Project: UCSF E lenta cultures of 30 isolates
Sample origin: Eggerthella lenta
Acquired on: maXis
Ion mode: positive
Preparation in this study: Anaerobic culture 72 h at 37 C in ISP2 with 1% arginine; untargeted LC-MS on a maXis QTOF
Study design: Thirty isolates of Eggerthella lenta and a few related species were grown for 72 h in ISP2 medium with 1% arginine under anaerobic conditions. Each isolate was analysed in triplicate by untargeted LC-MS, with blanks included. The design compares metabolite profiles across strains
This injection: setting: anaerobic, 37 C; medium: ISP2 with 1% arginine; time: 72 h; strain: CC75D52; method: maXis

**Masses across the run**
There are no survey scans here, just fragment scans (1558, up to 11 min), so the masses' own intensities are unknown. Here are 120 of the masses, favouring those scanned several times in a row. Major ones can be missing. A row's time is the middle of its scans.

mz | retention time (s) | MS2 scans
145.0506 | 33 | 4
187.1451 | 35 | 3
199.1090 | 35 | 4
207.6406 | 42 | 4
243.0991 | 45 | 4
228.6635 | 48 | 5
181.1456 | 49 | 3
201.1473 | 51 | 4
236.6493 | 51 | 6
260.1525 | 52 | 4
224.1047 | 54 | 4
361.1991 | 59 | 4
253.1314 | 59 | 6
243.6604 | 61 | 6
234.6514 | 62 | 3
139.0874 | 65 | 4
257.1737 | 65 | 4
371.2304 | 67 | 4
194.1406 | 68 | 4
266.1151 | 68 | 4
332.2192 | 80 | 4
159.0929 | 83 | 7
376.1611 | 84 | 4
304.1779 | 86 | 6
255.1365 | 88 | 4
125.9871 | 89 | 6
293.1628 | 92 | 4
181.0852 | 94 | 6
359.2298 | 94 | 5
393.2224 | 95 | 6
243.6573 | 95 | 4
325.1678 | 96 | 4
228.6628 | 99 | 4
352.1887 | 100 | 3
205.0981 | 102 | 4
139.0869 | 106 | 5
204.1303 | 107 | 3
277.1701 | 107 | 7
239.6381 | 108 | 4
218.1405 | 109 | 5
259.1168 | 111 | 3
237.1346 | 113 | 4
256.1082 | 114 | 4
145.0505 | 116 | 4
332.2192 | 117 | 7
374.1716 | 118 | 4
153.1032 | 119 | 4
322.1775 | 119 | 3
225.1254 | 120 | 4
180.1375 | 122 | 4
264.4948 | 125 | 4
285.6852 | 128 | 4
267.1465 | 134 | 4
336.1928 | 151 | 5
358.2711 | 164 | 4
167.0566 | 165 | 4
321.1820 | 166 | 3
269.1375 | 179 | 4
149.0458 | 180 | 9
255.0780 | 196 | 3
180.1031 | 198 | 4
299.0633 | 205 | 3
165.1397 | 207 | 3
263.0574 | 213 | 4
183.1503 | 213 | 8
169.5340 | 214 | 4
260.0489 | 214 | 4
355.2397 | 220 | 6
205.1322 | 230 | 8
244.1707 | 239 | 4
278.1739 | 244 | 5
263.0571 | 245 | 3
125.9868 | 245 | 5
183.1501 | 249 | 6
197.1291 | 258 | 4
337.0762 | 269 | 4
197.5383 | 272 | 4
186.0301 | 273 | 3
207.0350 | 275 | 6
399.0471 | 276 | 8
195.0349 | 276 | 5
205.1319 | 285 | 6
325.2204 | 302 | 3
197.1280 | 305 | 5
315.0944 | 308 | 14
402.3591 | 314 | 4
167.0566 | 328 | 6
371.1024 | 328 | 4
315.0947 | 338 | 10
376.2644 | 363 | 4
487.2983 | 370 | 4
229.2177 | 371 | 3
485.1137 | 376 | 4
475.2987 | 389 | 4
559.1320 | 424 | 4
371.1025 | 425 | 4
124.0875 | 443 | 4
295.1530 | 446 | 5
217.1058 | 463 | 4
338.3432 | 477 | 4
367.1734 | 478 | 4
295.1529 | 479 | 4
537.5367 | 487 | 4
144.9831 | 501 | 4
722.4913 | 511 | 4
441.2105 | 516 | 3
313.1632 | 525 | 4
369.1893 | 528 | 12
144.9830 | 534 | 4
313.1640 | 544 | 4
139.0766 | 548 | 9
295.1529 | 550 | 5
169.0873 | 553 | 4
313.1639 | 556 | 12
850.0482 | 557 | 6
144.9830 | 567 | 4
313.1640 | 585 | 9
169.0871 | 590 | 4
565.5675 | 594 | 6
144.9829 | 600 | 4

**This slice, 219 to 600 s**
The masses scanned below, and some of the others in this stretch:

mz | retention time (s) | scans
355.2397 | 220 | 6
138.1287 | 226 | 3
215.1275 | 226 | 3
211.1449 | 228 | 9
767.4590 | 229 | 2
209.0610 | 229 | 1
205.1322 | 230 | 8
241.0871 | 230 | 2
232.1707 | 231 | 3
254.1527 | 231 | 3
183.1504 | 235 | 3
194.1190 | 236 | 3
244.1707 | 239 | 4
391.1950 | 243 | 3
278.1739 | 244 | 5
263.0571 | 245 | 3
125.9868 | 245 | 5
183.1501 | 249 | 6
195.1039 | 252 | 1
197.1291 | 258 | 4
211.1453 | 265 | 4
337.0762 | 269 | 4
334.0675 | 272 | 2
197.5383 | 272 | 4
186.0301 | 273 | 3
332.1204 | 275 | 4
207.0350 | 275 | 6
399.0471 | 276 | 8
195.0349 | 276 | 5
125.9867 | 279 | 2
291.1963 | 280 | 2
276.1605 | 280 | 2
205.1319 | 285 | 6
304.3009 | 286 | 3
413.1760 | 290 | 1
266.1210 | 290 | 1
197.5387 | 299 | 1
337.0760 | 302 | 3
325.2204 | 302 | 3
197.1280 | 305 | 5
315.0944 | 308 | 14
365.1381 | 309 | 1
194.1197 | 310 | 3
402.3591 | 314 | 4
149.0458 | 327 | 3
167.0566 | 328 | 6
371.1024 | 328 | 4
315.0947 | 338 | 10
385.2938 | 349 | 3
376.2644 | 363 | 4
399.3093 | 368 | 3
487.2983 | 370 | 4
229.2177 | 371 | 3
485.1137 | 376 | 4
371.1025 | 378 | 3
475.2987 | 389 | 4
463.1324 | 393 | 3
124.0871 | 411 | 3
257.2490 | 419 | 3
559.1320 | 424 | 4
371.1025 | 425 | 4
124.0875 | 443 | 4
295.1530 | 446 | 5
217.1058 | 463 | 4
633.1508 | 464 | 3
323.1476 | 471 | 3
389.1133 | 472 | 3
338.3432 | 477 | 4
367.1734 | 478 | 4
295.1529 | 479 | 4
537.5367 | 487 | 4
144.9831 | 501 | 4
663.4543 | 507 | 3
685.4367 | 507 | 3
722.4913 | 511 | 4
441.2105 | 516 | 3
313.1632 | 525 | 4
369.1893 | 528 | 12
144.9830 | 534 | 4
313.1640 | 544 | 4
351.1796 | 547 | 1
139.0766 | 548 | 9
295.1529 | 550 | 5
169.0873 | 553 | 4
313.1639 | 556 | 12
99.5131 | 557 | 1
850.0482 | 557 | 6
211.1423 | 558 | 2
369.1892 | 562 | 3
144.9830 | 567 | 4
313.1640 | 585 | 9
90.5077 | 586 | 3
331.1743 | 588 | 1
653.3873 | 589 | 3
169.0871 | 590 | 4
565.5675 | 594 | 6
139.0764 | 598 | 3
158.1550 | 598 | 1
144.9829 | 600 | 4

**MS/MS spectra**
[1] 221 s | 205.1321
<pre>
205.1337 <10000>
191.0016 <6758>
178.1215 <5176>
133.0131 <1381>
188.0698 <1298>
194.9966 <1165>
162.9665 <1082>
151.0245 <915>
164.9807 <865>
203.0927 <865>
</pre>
Losses from the precursor: HCN to 178.1215.

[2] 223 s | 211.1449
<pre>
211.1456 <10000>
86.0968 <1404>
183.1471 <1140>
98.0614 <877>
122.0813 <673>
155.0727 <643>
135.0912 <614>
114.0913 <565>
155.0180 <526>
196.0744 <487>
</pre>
Tentatively Cyclo(proline-leucine), CC(C)CC1NC(=O)C2CCCN2C1=O or a related isomer (C11H18N2O2, [M+H]+).

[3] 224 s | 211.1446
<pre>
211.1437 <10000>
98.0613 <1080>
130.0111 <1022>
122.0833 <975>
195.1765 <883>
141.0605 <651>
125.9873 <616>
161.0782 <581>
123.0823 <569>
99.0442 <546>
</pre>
Ion formula probably C11H19N2O2+.

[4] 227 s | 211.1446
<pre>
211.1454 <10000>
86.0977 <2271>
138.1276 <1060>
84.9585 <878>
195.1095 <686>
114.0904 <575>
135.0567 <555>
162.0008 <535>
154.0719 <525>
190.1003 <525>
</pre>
Ion formula probably C11H19N2O2+.

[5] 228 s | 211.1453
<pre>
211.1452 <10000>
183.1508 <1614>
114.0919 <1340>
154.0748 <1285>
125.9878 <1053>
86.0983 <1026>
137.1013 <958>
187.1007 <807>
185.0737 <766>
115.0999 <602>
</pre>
Ion formula probably C11H19N2O2+.

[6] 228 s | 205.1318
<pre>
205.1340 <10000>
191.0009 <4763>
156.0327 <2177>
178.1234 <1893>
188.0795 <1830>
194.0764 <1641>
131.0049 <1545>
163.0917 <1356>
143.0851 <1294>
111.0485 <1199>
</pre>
Fragments with one fitting formula: 143.0851 C11H11+.

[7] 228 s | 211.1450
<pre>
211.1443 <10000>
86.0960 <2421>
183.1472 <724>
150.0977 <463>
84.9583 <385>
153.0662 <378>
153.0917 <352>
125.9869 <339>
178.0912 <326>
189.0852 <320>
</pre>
Ion formula probably C11H19N2O2+.

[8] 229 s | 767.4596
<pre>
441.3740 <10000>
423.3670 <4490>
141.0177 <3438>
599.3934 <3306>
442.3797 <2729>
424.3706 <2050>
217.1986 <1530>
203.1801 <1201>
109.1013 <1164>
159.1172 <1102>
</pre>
Likely Soyasaponin IV, CC1(C)CC(O)C2(C)CCC3(C)C(=CCC4C5(C)CCC(OC6OC(C(=O)O)C(O)C(O)C6OC6OCC(O)C(O)C6O)C(C)(CO)C5CCC43C)C2C1 or a close isomer (C41H66O13, [M+H]+).
Chance of each structure for C41H66O13 [M+H]+:
  Soyasaponin IV, CC1(C)CC(O)C2(C)CCC3(C)C(=CCC4C5(C)CCC(OC6OC(C(=O)O)C(O)C(O)C6OC6OCC(O)C(O)C6O)C(C)(CO)C5CCC43C)C2C1 30%
  CC1(C)CC(O)C2(C)CCC3(C)C(=CCC4C5(C)CCC(OC6OC(C(=O)O)C(O)C(O)C6OC6OC(CO)C(O)C6O)C(C)(CO)C5CCC43C)C2C1 5%
  other 65%
Peak assignments:
  599.3934 C36H55O7+
  441.3740 C30H49O2+
  203.1801 C15H23+
  159.1172 C12H15+
  141.0177 C6H5O4+
  109.1013 C8H13+

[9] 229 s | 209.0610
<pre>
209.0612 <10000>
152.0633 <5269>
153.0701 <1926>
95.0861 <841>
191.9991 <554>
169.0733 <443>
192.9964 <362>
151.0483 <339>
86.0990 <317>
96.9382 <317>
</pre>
Ion formula probably C14H9O2+.
Chance of each structure for C14H8O2 [M+H]+:
  Phenanthrenequinone, O=C1C(=O)c2ccccc2-c2ccccc21 33%
  other 67%
Peak assignments:
  209.0612 precursor
  153.0701 C12H9+
  152.0633 C12H8+•

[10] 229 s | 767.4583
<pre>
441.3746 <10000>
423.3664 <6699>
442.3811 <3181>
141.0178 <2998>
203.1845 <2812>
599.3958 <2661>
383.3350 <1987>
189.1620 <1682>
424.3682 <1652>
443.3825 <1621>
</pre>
Ion formula C41H67O13+; adduct and structure open.

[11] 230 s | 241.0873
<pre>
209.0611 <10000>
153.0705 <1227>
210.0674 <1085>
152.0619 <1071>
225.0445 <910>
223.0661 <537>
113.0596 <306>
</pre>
Ion C15H13O3+, likely [M+H]+ of C15H12O3; structure open. A better scan would help confirm this.
Peak assignments:
  209.0611 C14H9O2+
  153.0705 C12H9+
  152.0619 C12H8+•

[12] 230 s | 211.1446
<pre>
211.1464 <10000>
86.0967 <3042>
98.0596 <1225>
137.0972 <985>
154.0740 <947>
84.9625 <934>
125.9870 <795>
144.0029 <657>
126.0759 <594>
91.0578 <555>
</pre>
Fragments with one fitting formula: 137.0972 C9H13O+, 86.0967 C5H12N+. Possible markers: 86.0967 (leucine or isoleucine immonium). Tentative formulas, best first: C11H19N2O2+ 0.21.

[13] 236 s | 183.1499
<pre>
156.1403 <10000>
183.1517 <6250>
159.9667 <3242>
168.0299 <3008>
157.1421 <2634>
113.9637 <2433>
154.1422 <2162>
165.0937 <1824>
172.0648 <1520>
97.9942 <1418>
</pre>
Not annotated.

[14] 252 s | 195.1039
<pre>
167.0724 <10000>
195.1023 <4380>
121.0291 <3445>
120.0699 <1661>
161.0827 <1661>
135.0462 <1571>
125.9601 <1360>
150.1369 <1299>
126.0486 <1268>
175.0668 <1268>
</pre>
Losses from the precursor: C2H4 to 167.0724.

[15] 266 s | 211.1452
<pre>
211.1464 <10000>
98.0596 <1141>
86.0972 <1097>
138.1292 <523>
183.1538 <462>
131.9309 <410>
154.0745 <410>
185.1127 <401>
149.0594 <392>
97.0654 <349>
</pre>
Fragments with one fitting formula: 97.0654 C6H9O+, 86.0972 C5H12N+. Possible markers: 86.0972 (leucine or isoleucine immonium).

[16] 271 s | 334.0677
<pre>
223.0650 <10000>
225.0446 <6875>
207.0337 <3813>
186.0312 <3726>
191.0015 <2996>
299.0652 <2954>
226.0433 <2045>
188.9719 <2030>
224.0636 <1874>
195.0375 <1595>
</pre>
Likely siloxane background ion.

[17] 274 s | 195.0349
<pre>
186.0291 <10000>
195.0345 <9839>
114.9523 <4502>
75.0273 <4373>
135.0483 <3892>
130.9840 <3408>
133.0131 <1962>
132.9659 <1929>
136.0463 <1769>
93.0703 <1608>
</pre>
Unassigned.

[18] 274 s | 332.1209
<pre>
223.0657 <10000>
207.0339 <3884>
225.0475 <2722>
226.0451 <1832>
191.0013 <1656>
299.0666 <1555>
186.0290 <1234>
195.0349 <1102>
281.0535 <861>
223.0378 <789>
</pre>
Likely siloxane background ion.

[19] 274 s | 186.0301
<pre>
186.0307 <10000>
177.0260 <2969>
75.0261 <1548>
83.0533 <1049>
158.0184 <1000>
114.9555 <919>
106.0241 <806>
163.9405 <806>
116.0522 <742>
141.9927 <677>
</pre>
Unknown.

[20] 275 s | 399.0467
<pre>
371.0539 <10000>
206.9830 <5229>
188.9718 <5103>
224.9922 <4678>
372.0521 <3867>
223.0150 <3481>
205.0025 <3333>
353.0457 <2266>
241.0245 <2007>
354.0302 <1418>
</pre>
Losses from the precursor: C6H8O6 to 223.0150.

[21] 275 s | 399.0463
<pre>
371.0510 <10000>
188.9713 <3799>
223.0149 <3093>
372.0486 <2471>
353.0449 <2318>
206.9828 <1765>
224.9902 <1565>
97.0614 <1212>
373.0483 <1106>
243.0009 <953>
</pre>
Losses from the precursor: CO to 371.0510, C6H8O6 to 223.0149.

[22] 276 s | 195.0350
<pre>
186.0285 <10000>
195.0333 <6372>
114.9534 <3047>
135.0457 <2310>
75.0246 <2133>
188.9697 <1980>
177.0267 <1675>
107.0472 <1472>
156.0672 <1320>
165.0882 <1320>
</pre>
No annotation.

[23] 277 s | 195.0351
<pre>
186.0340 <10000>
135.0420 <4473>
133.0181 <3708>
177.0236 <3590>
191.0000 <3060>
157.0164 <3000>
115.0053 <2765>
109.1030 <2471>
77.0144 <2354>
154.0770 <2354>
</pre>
Losses from the precursor: H2O to 177.0236.

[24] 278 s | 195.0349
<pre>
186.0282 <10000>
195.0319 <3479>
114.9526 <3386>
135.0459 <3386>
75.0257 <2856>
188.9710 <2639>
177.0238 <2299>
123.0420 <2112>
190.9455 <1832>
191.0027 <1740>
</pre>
Losses from the precursor: H2O to 177.0238.

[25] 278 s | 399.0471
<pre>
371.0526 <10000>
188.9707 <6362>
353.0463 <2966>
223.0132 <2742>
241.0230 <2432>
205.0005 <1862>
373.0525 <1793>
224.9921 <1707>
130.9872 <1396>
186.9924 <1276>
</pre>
Losses from the precursor: CO to 371.0526, C6H8O6 to 223.0132.

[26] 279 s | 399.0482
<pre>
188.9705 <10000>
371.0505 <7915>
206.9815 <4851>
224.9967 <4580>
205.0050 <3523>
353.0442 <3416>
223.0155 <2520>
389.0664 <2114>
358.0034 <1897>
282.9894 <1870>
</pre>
Losses from the precursor: CH2O2 to 353.0442, C6H8O6 to 223.0155.

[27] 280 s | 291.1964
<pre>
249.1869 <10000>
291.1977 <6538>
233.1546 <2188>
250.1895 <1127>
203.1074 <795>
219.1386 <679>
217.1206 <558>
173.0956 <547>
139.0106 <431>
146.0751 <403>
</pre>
Ion formula C18H27O3+; adduct and structure open. A better scan would help confirm this.
Chance of each structure for C18H26O3 [M+H]+:
  Octinoxate, CCCCC(CC)COC(=O)C=Cc1ccc(OC)cc1 9%
  COc1cc(C)c(OC(C)=O)c2c1C(C)CCC2C(C)C 3%
  other 88%
Peak assignments:
  291.1977 precursor
  249.1869 C16H25O2+
  233.1546 C15H21O2+
  219.1386 C14H19O2+
  203.1074 C13H15O2+
  173.0956 C12H13O+

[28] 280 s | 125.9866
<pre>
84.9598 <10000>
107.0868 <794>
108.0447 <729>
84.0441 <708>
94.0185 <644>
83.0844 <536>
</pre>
Likely calcium adduct ion: CaC3H4NO2+.

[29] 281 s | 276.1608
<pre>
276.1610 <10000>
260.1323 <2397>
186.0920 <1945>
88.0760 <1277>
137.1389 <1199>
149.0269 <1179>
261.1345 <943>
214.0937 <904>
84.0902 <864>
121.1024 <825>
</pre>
Ion formula C16H22NO3+; adduct and structure open. A better scan would help confirm this.

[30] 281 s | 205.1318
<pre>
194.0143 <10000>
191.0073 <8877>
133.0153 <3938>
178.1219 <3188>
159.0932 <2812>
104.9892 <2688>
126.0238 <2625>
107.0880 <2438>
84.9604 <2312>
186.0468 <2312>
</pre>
Ion formula probably C10H18N2NaO+. This spectrum alone may not be enough to confirm it. Much of the strong signal is not assigned to this ion.

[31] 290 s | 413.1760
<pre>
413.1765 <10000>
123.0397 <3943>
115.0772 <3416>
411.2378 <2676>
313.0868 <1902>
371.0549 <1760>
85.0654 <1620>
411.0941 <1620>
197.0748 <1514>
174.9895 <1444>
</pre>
Fragments with one fitting formula: 85.0654 C5H9O+.

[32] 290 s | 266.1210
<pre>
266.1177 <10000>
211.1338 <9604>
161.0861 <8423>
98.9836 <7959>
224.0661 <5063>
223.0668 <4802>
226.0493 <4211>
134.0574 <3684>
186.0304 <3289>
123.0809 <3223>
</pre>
Unknown.

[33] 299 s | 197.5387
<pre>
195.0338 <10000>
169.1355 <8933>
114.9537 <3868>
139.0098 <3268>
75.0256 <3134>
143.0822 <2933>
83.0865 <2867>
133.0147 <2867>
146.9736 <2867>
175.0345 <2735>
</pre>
Not annotated.

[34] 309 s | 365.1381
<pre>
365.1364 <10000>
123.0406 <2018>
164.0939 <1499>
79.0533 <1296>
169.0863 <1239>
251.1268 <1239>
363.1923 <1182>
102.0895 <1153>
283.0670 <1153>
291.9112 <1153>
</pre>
Not annotated.

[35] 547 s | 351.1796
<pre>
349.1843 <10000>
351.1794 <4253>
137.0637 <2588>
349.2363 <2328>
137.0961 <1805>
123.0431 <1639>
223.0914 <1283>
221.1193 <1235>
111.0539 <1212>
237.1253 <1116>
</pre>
Unassigned.

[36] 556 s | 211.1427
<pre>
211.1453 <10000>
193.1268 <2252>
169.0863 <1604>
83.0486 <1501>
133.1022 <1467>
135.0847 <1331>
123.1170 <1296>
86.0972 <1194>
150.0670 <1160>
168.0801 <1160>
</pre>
Fragments with one fitting formula: 123.1170 C9H15+, 86.0972 C5H12N+. Possible markers: 86.0972 (leucine or isoleucine immonium).

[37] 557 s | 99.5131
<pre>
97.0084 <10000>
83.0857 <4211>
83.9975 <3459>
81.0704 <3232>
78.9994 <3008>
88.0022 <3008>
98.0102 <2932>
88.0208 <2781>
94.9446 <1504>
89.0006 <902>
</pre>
No confident match or formula.

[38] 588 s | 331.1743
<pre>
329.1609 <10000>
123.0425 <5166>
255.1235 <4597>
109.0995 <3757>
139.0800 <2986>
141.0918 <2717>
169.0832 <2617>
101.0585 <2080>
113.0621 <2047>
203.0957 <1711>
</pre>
Fragments with one fitting formula: 141.0918 C8H13O2+.

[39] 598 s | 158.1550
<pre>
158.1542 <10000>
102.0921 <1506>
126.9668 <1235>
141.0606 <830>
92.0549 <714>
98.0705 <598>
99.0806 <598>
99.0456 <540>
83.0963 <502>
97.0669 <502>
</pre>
Ion formula probably C9H20NO+. A better scan would help confirm this.

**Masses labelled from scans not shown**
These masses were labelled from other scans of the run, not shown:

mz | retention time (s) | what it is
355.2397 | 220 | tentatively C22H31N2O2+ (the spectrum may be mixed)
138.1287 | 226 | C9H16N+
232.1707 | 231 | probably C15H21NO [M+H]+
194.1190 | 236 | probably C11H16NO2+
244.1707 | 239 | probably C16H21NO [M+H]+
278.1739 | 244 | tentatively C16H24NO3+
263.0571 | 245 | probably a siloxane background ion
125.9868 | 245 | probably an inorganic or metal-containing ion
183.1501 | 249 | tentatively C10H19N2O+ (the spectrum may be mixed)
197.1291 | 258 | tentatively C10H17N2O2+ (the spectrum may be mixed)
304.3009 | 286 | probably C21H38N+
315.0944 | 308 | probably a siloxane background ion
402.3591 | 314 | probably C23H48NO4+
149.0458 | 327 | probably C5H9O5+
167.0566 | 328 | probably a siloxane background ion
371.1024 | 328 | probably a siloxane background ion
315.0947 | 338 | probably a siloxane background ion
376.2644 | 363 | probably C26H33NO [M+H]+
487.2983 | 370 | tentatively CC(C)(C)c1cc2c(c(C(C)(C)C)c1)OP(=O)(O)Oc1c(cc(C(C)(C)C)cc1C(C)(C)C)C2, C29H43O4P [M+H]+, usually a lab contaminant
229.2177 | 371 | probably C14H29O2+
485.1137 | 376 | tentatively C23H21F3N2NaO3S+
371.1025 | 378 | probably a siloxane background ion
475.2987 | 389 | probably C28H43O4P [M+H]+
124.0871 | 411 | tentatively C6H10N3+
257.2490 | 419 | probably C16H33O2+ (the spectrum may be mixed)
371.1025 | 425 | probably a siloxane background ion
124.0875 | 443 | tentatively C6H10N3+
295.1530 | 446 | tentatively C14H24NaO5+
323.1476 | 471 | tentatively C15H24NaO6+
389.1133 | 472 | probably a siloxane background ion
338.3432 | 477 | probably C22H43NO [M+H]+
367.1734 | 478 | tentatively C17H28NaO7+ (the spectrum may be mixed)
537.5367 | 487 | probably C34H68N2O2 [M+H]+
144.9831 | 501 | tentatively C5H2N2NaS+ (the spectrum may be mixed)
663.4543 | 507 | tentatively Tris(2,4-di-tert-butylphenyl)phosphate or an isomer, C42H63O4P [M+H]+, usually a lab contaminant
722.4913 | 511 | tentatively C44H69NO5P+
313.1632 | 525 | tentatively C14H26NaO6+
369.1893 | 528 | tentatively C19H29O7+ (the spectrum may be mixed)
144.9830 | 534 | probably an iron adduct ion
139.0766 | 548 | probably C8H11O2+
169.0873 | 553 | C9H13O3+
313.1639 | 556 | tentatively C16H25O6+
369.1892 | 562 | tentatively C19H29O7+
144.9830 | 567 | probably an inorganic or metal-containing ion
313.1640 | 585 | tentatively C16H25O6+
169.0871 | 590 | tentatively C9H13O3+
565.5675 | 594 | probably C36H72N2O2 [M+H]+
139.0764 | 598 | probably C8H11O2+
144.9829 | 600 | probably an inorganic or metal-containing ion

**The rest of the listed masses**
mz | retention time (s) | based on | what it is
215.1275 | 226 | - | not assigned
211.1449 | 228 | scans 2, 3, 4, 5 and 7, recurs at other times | tentatively Cyclo(proline-leucine) or an isomer, C11H18N2O2 [M+H]+ (perhaps background, or a peak's tail)
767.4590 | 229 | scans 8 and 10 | likely Soyasaponin IV or an isomer, C41H66O13 [M+H]+
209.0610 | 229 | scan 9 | tentatively C14H9O2+
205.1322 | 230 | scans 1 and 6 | not assigned
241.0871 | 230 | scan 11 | probably C15H12O3 [M+H]+
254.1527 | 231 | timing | probably [M+Na]+ of the molecule that gives 232.1707 (C15H21NO)
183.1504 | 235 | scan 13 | not assigned
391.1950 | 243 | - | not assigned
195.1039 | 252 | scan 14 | not assigned
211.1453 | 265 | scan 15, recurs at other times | not assigned (perhaps background, or a peak's tail)
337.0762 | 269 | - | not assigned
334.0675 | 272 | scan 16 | probably a siloxane background ion
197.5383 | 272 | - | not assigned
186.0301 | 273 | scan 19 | not assigned
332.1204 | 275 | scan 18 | probably a siloxane background ion
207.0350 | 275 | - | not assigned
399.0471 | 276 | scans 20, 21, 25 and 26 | not assigned
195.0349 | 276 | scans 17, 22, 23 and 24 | not assigned
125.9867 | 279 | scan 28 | probably a calcium adduct ion
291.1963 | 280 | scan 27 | probably C18H27O3+
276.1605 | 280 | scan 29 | probably C16H22NO3+
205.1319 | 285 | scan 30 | tentatively C10H18N2NaO+ (the spectrum may be mixed)
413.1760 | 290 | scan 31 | not assigned
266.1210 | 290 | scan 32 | not assigned
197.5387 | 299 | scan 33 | not assigned
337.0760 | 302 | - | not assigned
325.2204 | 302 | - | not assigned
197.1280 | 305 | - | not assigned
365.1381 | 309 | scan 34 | not assigned
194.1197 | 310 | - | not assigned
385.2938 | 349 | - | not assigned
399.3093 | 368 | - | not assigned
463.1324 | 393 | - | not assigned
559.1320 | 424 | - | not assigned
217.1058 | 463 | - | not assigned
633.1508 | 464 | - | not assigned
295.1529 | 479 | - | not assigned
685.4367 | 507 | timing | probably [M+Na]+ of the molecule that gives 663.4543 (tentatively Tris(2,4-di-tert-butylphenyl)phosphate or an isomer), usually a lab contaminant
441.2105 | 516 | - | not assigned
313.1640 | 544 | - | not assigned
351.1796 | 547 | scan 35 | not assigned
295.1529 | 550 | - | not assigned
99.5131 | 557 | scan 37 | not assigned
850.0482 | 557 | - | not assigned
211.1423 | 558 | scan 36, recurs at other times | not assigned (perhaps background, or a peak's tail)
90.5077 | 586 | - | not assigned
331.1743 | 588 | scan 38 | not assigned
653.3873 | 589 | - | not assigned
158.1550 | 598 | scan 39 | tentatively C9H20NO+

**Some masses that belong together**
- At 231 s, 2 masses probably come from one molecule, C15H21NO: 232.1707 [M+H]+ and 254.1527 [M+Na]+.
- At 507 s, 2 masses probably come from one molecule, tentatively Tris(2,4-di-tert-butylphenyl)phosphate or an isomer (C42H63O4P), usually a lab contaminant: 663.4543 [M+H]+ and 685.4367 [M+Na]+.